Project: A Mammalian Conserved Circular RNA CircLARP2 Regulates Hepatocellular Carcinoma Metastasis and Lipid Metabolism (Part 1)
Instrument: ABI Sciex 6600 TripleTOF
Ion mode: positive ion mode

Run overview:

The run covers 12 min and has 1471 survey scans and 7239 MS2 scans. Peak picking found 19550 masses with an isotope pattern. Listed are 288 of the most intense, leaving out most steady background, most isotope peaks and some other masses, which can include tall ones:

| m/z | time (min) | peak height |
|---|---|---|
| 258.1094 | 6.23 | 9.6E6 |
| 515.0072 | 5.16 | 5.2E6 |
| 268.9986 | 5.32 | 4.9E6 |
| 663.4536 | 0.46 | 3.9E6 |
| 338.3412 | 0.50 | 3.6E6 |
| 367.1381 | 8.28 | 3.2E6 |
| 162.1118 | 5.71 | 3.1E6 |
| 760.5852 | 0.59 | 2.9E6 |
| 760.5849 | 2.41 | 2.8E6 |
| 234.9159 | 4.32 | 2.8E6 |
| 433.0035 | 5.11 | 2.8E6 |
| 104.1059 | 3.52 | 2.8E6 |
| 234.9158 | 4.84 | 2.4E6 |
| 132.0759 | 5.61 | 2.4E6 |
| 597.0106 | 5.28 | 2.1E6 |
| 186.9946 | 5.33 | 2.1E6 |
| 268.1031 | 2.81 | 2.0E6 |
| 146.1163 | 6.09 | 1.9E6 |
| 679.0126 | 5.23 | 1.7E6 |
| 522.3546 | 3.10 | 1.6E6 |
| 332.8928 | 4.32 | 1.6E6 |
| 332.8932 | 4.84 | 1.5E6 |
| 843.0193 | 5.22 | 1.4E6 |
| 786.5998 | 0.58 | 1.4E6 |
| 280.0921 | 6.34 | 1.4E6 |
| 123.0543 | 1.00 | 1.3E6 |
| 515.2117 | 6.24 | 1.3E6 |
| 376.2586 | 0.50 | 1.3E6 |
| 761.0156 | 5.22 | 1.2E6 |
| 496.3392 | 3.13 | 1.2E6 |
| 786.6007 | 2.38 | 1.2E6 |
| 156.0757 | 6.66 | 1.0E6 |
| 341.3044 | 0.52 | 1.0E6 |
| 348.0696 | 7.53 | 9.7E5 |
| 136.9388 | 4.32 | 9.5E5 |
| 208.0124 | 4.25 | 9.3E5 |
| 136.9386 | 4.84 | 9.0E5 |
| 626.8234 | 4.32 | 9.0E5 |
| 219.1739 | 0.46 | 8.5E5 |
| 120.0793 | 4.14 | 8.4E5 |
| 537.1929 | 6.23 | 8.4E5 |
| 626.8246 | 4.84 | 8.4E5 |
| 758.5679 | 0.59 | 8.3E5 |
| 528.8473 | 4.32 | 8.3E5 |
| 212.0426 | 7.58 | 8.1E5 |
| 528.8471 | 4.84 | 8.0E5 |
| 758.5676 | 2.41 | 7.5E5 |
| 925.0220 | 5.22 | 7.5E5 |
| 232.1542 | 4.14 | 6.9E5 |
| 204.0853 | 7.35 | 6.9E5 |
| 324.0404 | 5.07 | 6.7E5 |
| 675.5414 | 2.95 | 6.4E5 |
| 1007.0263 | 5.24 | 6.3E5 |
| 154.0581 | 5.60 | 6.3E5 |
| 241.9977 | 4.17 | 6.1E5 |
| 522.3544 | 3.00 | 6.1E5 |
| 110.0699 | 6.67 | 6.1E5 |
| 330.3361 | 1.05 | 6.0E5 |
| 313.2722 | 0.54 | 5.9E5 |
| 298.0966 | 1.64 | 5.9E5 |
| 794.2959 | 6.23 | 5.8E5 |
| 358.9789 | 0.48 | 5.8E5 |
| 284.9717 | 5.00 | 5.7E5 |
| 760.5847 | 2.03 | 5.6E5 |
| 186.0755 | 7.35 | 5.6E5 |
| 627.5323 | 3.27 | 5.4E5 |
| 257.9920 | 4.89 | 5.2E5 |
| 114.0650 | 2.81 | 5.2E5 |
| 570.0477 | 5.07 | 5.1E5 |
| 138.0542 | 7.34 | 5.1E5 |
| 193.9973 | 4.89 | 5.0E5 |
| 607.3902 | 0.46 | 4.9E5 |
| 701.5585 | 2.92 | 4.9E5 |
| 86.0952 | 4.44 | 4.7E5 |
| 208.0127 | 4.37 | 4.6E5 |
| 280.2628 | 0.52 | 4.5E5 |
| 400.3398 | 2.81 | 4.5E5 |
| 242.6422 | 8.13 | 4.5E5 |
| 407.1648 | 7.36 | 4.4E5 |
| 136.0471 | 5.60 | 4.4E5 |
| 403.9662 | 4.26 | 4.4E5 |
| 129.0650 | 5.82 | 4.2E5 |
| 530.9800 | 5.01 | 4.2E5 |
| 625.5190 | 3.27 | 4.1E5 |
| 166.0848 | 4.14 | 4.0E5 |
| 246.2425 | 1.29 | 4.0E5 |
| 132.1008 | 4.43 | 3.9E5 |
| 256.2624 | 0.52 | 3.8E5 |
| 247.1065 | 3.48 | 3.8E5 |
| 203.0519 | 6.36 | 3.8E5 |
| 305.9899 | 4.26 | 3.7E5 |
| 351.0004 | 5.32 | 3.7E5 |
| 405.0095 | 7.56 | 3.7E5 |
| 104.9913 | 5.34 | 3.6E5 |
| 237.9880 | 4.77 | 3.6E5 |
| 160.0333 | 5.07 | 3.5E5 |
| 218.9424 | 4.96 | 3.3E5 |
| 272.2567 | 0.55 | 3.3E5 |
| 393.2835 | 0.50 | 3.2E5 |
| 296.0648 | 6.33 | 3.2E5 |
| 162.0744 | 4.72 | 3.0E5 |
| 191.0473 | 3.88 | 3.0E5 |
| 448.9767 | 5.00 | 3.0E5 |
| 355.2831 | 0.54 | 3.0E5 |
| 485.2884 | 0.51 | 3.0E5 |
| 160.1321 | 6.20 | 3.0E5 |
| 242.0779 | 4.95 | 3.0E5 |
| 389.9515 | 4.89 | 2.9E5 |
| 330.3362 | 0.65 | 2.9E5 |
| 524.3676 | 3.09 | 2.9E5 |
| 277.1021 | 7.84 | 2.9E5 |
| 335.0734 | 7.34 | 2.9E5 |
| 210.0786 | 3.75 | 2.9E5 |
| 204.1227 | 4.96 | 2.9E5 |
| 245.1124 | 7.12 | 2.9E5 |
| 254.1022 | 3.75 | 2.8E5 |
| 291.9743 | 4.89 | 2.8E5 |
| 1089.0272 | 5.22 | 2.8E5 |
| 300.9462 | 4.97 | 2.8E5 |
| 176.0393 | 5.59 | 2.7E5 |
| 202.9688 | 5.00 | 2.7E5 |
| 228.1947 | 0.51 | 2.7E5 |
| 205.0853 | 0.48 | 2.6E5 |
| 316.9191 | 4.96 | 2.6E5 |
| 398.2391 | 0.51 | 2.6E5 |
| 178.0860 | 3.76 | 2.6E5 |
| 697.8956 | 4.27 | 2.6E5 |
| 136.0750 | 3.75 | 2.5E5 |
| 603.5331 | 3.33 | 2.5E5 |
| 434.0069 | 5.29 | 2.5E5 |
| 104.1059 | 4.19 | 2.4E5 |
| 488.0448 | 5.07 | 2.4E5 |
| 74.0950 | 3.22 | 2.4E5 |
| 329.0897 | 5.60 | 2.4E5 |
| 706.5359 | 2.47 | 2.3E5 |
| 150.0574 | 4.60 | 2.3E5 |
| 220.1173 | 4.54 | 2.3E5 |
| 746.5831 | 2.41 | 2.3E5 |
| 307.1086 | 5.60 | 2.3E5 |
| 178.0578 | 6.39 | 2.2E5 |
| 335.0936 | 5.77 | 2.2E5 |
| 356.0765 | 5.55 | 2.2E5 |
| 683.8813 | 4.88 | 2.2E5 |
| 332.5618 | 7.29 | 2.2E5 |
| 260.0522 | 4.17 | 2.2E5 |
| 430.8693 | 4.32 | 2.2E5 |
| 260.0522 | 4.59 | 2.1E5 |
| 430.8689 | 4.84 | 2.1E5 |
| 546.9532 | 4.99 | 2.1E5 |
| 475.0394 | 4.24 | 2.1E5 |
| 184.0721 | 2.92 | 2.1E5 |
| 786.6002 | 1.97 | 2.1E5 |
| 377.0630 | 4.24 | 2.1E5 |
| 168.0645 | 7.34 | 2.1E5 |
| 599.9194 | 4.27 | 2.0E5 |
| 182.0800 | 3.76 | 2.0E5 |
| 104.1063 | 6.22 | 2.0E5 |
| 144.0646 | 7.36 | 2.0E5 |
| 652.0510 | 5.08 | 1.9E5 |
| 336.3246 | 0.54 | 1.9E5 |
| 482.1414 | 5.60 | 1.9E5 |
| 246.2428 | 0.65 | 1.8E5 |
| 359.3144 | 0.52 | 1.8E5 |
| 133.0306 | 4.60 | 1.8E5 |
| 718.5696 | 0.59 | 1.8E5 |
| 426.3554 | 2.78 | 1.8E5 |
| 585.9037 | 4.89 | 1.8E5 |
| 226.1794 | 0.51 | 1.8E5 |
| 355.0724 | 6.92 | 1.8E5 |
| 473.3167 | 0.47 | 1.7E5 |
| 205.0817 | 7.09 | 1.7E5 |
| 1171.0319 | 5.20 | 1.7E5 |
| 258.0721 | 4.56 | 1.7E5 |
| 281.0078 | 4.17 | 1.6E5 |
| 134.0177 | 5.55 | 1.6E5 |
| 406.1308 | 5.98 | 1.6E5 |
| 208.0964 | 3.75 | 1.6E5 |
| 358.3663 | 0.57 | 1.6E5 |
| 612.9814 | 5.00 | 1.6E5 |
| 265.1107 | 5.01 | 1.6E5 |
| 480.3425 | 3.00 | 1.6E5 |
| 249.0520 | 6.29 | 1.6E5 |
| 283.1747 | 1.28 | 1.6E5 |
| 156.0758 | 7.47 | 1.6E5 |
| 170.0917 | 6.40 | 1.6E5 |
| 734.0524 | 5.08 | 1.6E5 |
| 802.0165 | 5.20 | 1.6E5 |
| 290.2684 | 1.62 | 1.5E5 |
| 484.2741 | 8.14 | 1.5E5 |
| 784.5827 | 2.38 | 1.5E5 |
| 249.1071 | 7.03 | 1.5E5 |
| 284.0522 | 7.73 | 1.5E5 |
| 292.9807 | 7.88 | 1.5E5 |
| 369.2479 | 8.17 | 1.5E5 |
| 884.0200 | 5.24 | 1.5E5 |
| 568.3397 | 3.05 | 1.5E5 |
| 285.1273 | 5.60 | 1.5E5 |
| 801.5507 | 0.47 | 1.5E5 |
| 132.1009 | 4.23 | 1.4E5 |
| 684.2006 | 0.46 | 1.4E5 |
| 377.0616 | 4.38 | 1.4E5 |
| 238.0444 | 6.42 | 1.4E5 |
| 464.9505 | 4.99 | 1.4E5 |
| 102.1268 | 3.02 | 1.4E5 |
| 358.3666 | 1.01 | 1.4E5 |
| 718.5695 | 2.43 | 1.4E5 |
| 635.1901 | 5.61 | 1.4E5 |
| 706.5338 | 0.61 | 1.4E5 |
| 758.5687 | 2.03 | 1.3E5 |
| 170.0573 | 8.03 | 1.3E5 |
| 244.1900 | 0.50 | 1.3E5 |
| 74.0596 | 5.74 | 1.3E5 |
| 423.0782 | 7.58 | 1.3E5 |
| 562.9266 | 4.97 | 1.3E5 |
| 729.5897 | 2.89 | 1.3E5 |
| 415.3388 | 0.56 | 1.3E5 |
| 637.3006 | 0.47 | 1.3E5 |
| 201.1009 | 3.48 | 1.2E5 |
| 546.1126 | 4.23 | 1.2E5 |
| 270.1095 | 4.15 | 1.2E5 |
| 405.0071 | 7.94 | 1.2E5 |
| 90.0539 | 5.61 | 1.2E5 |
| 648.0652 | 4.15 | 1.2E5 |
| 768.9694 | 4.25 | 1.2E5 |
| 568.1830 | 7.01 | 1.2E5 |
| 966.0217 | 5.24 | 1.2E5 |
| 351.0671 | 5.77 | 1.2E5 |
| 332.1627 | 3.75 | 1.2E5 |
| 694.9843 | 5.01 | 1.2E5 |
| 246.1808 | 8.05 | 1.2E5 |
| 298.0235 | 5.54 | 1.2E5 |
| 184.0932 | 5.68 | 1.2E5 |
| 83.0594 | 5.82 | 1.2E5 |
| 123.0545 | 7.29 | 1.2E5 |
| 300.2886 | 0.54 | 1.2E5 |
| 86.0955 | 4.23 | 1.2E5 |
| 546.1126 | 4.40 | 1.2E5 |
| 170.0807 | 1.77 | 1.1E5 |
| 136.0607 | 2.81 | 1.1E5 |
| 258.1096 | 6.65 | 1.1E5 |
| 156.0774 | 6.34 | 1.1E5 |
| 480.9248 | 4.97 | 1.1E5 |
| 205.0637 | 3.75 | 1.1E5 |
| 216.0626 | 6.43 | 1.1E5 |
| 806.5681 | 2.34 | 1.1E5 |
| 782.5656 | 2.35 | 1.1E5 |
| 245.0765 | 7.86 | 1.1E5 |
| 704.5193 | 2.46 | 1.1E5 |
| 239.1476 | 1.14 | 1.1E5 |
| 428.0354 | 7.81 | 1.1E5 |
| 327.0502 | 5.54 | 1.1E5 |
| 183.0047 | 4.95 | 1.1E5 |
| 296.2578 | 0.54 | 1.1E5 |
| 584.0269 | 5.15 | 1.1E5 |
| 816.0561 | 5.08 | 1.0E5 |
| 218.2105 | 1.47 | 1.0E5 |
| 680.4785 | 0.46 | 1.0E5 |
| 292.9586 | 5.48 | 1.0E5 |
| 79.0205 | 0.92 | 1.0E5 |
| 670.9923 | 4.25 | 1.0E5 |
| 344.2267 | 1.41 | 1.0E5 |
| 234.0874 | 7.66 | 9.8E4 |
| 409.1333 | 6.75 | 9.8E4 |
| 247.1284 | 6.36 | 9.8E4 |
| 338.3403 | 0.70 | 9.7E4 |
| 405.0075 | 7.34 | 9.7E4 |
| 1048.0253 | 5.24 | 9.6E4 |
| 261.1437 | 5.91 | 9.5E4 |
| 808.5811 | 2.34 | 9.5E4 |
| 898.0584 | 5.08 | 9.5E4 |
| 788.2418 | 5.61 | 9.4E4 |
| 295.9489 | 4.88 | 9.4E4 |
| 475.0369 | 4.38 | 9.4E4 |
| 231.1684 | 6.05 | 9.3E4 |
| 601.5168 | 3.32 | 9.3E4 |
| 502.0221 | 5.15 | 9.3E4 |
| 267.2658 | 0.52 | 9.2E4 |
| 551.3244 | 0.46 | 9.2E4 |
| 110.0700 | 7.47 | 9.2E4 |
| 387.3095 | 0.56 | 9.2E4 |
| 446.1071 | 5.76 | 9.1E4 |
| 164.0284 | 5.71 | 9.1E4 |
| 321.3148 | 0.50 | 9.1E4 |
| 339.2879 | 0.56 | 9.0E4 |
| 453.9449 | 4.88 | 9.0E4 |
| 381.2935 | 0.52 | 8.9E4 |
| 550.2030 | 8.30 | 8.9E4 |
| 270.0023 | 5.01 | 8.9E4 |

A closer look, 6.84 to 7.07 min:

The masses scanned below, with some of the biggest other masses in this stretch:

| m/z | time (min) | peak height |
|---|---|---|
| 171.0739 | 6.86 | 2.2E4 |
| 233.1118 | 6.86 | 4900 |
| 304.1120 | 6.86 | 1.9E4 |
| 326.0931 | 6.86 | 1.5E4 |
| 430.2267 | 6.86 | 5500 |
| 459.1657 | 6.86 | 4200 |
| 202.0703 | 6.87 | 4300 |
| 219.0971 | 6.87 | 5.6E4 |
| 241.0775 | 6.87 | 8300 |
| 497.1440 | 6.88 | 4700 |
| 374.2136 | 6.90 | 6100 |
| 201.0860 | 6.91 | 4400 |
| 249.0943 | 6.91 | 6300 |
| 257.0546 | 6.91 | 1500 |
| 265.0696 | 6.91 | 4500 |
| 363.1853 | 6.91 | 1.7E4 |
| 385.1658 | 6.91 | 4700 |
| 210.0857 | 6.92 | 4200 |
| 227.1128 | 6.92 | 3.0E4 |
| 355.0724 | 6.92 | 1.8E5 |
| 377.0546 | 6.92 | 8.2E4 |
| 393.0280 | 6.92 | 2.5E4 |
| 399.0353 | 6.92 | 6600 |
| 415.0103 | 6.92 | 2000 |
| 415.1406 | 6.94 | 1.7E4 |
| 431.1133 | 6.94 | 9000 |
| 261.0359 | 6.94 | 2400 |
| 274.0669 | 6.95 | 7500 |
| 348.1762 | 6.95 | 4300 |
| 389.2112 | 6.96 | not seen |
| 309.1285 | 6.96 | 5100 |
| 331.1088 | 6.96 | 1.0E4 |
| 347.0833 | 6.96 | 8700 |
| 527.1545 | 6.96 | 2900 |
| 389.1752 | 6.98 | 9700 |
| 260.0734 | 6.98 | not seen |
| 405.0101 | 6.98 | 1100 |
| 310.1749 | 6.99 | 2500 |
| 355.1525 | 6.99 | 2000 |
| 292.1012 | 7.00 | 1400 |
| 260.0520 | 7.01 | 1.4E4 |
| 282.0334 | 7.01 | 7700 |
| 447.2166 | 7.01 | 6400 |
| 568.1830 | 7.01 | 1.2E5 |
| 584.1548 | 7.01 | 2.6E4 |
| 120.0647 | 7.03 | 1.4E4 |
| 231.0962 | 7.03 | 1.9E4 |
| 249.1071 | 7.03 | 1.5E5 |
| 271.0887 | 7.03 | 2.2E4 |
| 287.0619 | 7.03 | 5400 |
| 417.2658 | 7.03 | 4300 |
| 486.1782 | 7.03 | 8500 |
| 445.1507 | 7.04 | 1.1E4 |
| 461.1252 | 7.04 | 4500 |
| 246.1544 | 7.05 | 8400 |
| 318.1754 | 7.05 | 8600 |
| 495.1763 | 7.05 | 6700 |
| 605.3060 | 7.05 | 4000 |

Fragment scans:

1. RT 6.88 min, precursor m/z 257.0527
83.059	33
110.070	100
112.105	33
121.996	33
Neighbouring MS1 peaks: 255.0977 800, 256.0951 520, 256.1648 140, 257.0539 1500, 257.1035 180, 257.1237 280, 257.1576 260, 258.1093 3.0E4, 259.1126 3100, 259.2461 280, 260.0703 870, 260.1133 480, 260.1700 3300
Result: Composition C8H14KN2O5+; not identified further. This ion alone may not settle the call. Some main peaks are unassigned, so the spectrum may be mixed.

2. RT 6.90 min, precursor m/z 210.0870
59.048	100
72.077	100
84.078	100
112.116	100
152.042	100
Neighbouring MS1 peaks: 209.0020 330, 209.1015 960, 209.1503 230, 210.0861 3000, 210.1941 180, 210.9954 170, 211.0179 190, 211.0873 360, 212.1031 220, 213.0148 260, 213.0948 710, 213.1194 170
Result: Ion formula probably C9H12N3O3+. This ion alone may not settle the call. Some main peaks are unassigned, so the spectrum may be mixed.

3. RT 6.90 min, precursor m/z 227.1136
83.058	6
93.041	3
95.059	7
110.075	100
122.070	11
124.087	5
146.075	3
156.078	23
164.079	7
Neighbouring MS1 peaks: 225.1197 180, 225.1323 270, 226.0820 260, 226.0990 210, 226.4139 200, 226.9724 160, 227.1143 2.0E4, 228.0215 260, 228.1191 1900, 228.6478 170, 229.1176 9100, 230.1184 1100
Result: Carnosine, C9H14N4O3, [M+H]+, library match (level 2). SMILES NCCC(=O)NC(Cc1c[nH]cn1)C(=O)O.
Peaks:
  122.070 C6H8N3+
  95.059 C5H7N2+

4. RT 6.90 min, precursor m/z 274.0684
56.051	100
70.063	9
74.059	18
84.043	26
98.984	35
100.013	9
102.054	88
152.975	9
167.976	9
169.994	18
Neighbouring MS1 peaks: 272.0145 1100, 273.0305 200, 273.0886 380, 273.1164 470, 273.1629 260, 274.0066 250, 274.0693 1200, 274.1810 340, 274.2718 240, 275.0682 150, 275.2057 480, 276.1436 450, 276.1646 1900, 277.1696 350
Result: Ion formula probably C7H17NO8P+.
Structure candidates for C7H16NO8P [M+H]+, most likely first:
  CC(OP(=O)(O)OCC(O)CO)C(N)C(=O)O (in silico), p=0.17
  none of these, p=0.83
Peaks:
  102.054 C4H8NO2+
  98.984 H4O4P+
  84.043 C4H6NO+
  74.059 C3H8NO+

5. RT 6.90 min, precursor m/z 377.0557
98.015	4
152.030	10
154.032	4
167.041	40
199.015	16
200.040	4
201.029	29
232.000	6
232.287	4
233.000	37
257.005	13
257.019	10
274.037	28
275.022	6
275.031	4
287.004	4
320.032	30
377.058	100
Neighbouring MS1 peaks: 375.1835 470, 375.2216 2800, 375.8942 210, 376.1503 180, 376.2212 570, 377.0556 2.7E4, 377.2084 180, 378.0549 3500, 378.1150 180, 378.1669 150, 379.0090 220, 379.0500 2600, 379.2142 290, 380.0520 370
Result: Likely formula C10H18N4O6S2 ([M+Na]+, ion C10H18N4NaO6S2+).
Structure candidates for C10H18N4O6S2 [M+Na]+, most likely first:
  Cys-Gly disulfide, NC(CSSCC(N)C(=O)NCC(=O)O)C(=O)NCC(=O)O, p=0.47
  NCC(=O)NC(CSSCC(NC(=O)CN)C(=O)O)C(=O)O, p=0.06
  NCC(=O)NC(CSSCC(N)C(=O)NCC(=O)O)C(=O)O, p=0.04
  none of these, p=0.43
Peaks:
  377.058 C10H18N4NaO6S2+ precursor
  320.032 C8H15N3NaO5S2+ (C2H3NO lost)
  257.019 C7H10N2NaO5S+
  257.005 C9H9N2O3S2+
  232.000 C4H7N3NaO5S+
  200.040 C5H14NO3S2+
  154.032 C7H8NOS+

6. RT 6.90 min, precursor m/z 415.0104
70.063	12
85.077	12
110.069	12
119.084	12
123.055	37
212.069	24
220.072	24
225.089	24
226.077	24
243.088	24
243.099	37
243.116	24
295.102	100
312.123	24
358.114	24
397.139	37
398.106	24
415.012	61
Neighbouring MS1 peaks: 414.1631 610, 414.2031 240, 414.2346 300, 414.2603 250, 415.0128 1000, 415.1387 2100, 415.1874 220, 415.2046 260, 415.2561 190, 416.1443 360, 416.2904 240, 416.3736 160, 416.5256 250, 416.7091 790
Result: Composition C10H17KN4NaO6S2+; not identified further. This ion alone may not settle the call.
Peaks:
  415.012 C10H17KN4NaO6S2+ precursor
  295.102 C10H16N4NaO5+
  243.099 C9H17KN4Na+
  243.088 C7H16N4NaO2S+
  226.077 C8H17KN3S+
  225.089 C7H17N2O4S+
  123.055 C6H7N2O+
  110.069 C3H9N3Na+
  85.077 C4H9N2+

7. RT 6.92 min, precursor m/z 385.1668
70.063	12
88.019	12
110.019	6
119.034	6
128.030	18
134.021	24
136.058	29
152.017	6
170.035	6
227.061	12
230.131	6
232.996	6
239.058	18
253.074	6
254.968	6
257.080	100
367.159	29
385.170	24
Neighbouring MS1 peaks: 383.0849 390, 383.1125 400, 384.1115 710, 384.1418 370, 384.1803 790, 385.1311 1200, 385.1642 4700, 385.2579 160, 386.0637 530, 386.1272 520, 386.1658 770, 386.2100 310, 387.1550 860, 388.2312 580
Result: Likely formula C14H26N4O7 ([M+Na]+, ion C14H26N4NaO7+). This ion alone may not settle the call.
Peaks:
  385.170 C14H26N4NaO7+ precursor
  367.159 C14H24N4NaO6+ (H2O lost)
  253.074 C4H14N4NaO7+
  230.131 C13H16N3O+
  227.061 C4H11N4O7+
  134.021 C5H5NNaO2+

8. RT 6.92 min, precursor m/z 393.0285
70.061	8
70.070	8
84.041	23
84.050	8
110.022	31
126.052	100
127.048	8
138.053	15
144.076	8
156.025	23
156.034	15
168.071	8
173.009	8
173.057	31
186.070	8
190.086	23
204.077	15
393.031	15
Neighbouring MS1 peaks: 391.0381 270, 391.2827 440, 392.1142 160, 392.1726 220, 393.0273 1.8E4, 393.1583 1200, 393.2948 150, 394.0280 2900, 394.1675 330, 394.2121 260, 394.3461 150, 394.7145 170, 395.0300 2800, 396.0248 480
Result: Elutes with scan 5, and together they fit one molecule, C10H18N4O6S2, as [M+Na]+ there and [M+K]+ here. Tentatively Cys-Gly disulfide, NC(CSSCC(N)C(=O)NCC(=O)O)C(=O)NCC(=O)O or a related isomer (C10H18N4O6S2, [M+K]+). Class: Carboxylic acids and derivatives. This ion alone may not settle the call.
Peaks:
  393.031 C10H18KN4O6S2+ precursor
  144.076 C5H10N3O2+

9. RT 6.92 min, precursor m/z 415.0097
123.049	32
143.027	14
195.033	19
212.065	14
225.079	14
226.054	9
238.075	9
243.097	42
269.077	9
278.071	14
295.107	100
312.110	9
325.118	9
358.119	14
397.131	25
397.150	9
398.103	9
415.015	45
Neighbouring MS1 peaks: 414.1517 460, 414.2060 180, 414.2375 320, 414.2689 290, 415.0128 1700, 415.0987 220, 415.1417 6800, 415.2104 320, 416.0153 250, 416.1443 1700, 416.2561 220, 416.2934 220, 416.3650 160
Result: Ion formula probably C10H17KN4NaO6S2+. This ion alone may not settle the call. The spectrum may be mixed.

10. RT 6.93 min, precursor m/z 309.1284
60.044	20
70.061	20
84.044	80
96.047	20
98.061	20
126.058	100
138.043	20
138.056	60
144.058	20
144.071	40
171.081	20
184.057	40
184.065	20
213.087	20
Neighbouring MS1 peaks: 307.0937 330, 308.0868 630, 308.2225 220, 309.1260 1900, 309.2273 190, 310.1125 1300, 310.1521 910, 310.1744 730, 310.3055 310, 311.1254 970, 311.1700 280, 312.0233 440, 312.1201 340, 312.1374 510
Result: Ion formula probably C11H21N2O8+. A better scan would help confirm this.

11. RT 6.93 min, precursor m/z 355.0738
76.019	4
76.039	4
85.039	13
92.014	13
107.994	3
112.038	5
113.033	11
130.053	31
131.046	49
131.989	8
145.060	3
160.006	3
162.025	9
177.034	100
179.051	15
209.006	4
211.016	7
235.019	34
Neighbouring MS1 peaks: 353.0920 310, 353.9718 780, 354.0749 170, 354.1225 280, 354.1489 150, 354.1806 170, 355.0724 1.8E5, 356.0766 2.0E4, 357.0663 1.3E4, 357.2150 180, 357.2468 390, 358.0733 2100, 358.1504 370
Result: Comes out with scan 8, and the two masses fit one molecule, C10H18N4O6S2, as [M+K]+ there and [M+H]+ here. Tentatively Cys-Gly disulfide, NC(CSSCC(N)C(=O)NCC(=O)O)C(=O)NCC(=O)O or a related isomer (C10H18N4O6S2, [M+H]+).
Peaks:
  235.019 C7H11N2O3S2+
  211.016 C8H7N2O3S+
  209.006 C5H9N2O3S2+
  177.034 C5H9N2O3S+
  131.046 C4H7N2O3+
  112.038 C5H6NO2+
  85.039 C3H5N2O+

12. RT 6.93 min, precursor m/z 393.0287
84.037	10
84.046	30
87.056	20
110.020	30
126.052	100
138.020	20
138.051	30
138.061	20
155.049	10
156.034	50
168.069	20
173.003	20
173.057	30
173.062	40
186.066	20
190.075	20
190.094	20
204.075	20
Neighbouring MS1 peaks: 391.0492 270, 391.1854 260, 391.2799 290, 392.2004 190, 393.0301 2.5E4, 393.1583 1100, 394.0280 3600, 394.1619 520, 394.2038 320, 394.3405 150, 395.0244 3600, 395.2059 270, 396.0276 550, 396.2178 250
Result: Comes out with scan 5, and the two masses fit one molecule, C10H18N4O6S2, as [M+Na]+ there and [M+K]+ here. Tentatively Cys-Gly disulfide, NC(CSSCC(N)C(=O)NCC(=O)O)C(=O)NCC(=O)O or a related isomer (C10H18N4O6S2, [M+K]+). This ion alone may not settle the call.
Peaks:
  204.075 C5H15KN3O3+
  190.075 C8H13KN3+
  173.062 C8H13O2S+
  173.003 C5H10KO2S+
  168.069 C5H14NO3S+
  155.049 C3H11N2O3S+
  87.056 C3H7N2O+
  84.046 C4H6NO+

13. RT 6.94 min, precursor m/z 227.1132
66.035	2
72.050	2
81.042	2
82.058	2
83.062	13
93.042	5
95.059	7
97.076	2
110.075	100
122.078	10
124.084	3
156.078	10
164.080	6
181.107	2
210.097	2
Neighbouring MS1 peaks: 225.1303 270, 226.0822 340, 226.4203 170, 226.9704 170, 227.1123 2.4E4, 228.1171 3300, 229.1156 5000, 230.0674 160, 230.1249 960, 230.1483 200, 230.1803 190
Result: Ion formula probably C9H15N4O3+. This spectrum alone may not be enough to confirm it. Some main peaks are unassigned, so the spectrum may be mixed.

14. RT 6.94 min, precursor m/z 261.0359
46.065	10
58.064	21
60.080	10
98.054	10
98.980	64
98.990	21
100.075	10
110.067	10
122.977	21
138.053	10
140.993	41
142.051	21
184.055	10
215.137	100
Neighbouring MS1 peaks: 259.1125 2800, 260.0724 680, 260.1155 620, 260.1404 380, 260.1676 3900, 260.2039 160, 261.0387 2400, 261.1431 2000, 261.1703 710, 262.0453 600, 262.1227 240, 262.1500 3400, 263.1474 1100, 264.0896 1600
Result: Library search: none. Formula: undetermined. Fragments with one fitting formula: 60.080 C3H10N+, 58.064 C3H8N+, 46.065 C2H8N+. The spectrum may be mixed.

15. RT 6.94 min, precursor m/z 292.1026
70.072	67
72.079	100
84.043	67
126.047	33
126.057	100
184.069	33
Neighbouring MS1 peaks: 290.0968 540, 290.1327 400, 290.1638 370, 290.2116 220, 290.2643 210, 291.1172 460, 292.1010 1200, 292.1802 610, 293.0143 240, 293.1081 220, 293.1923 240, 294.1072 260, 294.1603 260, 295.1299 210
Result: Ion formula probably C11H18NO8+. This ion alone may not settle the call. Some main peaks are unassigned, so the spectrum may be mixed.

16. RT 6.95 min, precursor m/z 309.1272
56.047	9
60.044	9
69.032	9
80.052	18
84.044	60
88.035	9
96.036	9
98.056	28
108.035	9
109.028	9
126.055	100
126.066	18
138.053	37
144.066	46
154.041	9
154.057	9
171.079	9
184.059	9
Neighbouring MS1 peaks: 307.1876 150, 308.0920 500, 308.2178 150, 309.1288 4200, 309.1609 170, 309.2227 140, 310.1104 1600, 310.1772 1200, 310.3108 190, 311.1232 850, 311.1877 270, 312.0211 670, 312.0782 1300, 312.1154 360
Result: Likely formula C11H20N2O8 ([M+H]+, ion C11H21N2O8+).
Structure candidates for C11H20N2O8 [M+H]+, most likely first:
  Tn Antigen, CC(=O)NC1C(OCC(N)C(=O)O)OC(CO)C(O)C1O, p=0.43
  none of these, p=0.57
Peaks:
  184.059 C8H10NO4+
  144.066 C6H10NO3+
  126.055 C6H8NO2+
  109.028 C6H5O2+
  84.044 C4H6NO+
  69.032 C4H5O+
  60.044 C2H6NO+

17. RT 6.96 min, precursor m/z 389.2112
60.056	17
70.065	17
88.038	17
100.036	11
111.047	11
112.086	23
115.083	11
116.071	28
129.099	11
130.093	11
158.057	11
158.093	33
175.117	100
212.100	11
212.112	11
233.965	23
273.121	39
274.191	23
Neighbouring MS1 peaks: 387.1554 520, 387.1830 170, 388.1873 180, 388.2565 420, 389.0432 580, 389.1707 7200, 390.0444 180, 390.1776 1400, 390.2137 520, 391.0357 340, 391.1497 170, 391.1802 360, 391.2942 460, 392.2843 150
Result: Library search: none. Formula: undetermined. Fragments with one fitting formula: 116.071 C5H10NO2+, 88.038 C3H6NO2+, 70.065 C4H8N+. Possible markers: 70.065 (proline immonium).

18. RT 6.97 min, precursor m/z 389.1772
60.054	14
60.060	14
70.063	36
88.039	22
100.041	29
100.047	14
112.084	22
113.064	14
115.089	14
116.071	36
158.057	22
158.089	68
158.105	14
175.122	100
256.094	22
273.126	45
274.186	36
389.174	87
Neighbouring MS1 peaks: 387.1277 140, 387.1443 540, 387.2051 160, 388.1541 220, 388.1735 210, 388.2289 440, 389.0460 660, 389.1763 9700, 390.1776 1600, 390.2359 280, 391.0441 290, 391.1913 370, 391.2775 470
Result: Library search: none. Formula: undetermined. Fragments with one fitting formula: 116.071 C5H10NO2+, 88.039 C3H6NO2+.

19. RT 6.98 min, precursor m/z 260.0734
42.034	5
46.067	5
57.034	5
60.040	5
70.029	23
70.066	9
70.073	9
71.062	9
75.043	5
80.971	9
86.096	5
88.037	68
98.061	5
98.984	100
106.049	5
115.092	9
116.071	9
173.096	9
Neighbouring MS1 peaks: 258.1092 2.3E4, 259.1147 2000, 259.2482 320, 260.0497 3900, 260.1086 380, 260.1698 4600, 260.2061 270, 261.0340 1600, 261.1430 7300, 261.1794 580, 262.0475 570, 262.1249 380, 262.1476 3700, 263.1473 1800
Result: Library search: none. Formula: undetermined. Fragments with one fitting formula: 116.071 C5H10NO2+, 70.066 C4H8N+, 70.029 C3H4NO+.

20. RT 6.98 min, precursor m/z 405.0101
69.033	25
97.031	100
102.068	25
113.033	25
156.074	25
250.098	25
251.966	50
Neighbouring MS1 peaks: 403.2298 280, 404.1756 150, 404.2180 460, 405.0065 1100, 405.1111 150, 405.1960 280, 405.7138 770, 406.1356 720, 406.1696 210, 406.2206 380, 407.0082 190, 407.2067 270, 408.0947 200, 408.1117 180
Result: Tentatively Uridine 5'-diphosphate, O=c1ccn(C2OC(COP(=O)(O)OP(=O)(O)O)C(O)C2O)c(=O)[nH]1 (C9H14N2O12P2, [M+H]+).

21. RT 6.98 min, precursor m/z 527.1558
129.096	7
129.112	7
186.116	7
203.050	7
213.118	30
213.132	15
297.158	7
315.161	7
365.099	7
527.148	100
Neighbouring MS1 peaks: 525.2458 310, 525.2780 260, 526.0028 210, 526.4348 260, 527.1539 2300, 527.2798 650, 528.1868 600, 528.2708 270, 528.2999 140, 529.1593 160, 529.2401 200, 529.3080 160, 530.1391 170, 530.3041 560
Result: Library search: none. Formula: undetermined. Losses from the precursor: C12H20O10 to 203.050. Fragments with one fitting formula: 129.112 C5H13N4+.

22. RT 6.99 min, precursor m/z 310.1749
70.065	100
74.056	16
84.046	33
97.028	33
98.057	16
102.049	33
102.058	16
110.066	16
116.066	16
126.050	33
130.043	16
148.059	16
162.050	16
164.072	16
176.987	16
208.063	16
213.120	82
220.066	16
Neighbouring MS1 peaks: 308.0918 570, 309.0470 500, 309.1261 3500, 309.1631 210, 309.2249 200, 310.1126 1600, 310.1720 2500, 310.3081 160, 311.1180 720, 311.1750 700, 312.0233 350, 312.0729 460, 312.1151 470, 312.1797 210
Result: Ion formula probably C15H24N3O4+. This spectrum alone may not be enough to confirm it. Some main peaks are unassigned, so the spectrum may be mixed.

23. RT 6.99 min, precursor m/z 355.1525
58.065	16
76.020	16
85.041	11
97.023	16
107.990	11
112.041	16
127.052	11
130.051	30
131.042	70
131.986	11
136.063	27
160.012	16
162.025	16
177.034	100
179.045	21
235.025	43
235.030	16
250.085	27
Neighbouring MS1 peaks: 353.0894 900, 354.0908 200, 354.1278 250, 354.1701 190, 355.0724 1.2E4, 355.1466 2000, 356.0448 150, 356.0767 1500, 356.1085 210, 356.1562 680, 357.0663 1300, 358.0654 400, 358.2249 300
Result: Likely formula C14H23N6O3S ([M]+, ion C14H23N6O3S+). A better scan would help confirm this.
Structure candidates for C14H23N6O3S [M]+, most likely first:
  S-Adenosylmethioninamine, C[S+](CCCN)CC1OC(n2cnc3c(N)ncnc32)C(O)C1O, p=0.39
  none of these, p=0.61
Peaks:
  179.045 C8H7N2O3+
  136.063 C5H6N5+
  130.051 C5H8NO3+
  85.041 C3H5N2O+
  76.020 C2H6NS+
  58.065 C3H8N+

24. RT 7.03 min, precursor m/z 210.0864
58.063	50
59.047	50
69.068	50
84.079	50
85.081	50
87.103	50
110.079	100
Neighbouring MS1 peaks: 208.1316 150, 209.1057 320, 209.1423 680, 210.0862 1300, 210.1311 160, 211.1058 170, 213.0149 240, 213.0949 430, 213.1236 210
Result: Ion formula probably C9H12N3O3+. This ion alone may not settle the call. Some main peaks are unassigned, so the spectrum may be mixed.

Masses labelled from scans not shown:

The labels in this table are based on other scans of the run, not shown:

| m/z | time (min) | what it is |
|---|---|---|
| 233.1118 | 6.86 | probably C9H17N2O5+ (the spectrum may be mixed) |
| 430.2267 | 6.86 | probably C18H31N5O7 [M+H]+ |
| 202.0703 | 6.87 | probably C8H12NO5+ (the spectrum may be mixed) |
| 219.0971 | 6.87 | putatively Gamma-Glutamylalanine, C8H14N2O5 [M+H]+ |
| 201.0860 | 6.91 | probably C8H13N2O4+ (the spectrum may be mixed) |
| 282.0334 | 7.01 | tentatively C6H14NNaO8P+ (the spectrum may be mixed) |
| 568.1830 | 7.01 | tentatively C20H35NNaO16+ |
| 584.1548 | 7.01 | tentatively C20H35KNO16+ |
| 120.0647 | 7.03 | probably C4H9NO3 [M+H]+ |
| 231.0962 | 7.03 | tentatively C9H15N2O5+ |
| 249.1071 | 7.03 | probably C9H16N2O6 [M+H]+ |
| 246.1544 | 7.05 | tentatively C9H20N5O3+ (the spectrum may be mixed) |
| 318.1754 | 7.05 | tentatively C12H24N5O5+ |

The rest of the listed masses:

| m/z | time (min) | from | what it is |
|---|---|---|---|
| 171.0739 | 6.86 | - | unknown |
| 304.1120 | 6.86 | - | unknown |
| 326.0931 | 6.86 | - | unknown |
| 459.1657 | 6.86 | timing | probably [2M+Na]+ of the molecule that gives 219.0971 (putatively Gamma-Glutamylalanine) |
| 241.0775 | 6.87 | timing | probably [M+Na]+ of the molecule that gives 219.0971 (putatively Gamma-Glutamylalanine) |
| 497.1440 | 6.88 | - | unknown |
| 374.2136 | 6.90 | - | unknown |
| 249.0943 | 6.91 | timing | probably [M+Na]+ of the molecule that gives 227.1128 (putatively Carnosine) |
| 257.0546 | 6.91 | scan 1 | probably C8H14KN2O5+ (the spectrum may be mixed) |
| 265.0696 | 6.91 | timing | probably [M+K]+ of the molecule that gives 227.1128 (putatively Carnosine) |
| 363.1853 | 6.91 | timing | probably [M+H]+ of the molecule that gives 385.1658 (C14H26N4O7) |
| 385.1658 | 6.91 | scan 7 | probably C14H26N4O7 [M+Na]+ |
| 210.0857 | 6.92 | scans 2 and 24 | tentatively C9H12N3O3+ (the spectrum may be mixed) |
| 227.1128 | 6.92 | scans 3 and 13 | putatively Carnosine, C9H14N4O3 [M+H]+ |
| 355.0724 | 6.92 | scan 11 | tentatively Cys-Gly disulfide or an isomer, C10H18N4O6S2 [M+H]+ |
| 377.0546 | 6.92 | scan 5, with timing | probably [M+Na]+ of the molecule that gives 355.0724 (tentatively Cys-Gly disulfide or an isomer) |
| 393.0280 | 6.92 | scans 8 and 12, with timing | probably [M+K]+ of the molecule that gives 355.0724 (tentatively Cys-Gly disulfide or an isomer) |
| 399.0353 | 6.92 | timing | probably [M+2Na-H]+ of the molecule that gives 355.0724 (tentatively Cys-Gly disulfide or an isomer) |
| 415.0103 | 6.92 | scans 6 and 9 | probably C10H17KN4NaO6S2+ |
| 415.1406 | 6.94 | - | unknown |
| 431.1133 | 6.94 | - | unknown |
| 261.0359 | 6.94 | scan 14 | unknown |
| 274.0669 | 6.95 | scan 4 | tentatively C7H17NO8P+ |
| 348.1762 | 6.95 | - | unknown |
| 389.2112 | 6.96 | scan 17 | unknown |
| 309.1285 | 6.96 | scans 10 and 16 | probably C11H20N2O8 [M+H]+ |
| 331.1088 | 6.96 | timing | probably [M+Na]+ of the molecule that gives 309.1285 (C11H20N2O8) |
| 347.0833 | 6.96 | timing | probably [M+K]+ of the molecule that gives 309.1285 (C11H20N2O8) |
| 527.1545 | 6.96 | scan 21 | unknown |
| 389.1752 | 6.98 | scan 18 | unknown |
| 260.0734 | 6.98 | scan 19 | unknown |
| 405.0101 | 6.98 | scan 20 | tentatively Uridine 5'-diphosphate, C9H14N2O12P2 [M+H]+ |
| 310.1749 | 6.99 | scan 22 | tentatively C15H24N3O4+ (the spectrum may be mixed) |
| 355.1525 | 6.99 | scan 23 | probably C14H23N6O3S [M]+ |
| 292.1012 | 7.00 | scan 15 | tentatively C11H18NO8+ (the spectrum may be mixed) |
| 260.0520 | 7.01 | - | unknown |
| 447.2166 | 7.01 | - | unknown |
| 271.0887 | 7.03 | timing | probably [M+Na]+ of the molecule that gives 249.1071 (C9H16N2O6) |
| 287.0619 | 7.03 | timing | probably [M+K]+ of the molecule that gives 249.1071 (C9H16N2O6) |
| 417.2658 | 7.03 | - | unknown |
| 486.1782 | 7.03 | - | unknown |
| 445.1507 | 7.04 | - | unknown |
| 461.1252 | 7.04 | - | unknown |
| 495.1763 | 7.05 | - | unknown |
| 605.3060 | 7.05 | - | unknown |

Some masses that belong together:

- At 6.87 min, 3 masses probably come from one molecule, putatively Gamma-Glutamylalanine (C8H14N2O5): 219.0971 [M+H]+, 241.0775 [M+Na]+ and 459.1657 [2M+Na]+.
- At 6.91 min, 2 masses probably come from one molecule, C14H26N4O7: 385.1658 [M+Na]+ and 363.1853 [M+H]+.
- At 6.92 min, 3 masses probably come from one molecule, putatively Carnosine (C9H14N4O3): 227.1128 [M+H]+, 249.0943 [M+Na]+ and 265.0696 [M+K]+.
- At 6.92 min, 4 masses probably come from one molecule, tentatively Cys-Gly disulfide or an isomer (C10H18N4O6S2): 355.0724 [M+H]+, 377.0546 [M+Na]+, 393.0280 [M+K]+ and 399.0353 [M+2Na-H]+.
- At 6.96 min, 3 masses probably come from one molecule, C11H20N2O8: 309.1285 [M+H]+, 331.1088 [M+Na]+ and 347.0833 [M+K]+.
- At 7.03 min, 3 masses probably come from one molecule, C9H16N2O6: 249.1071 [M+H]+, 271.0887 [M+Na]+ and 287.0619 [M+K]+.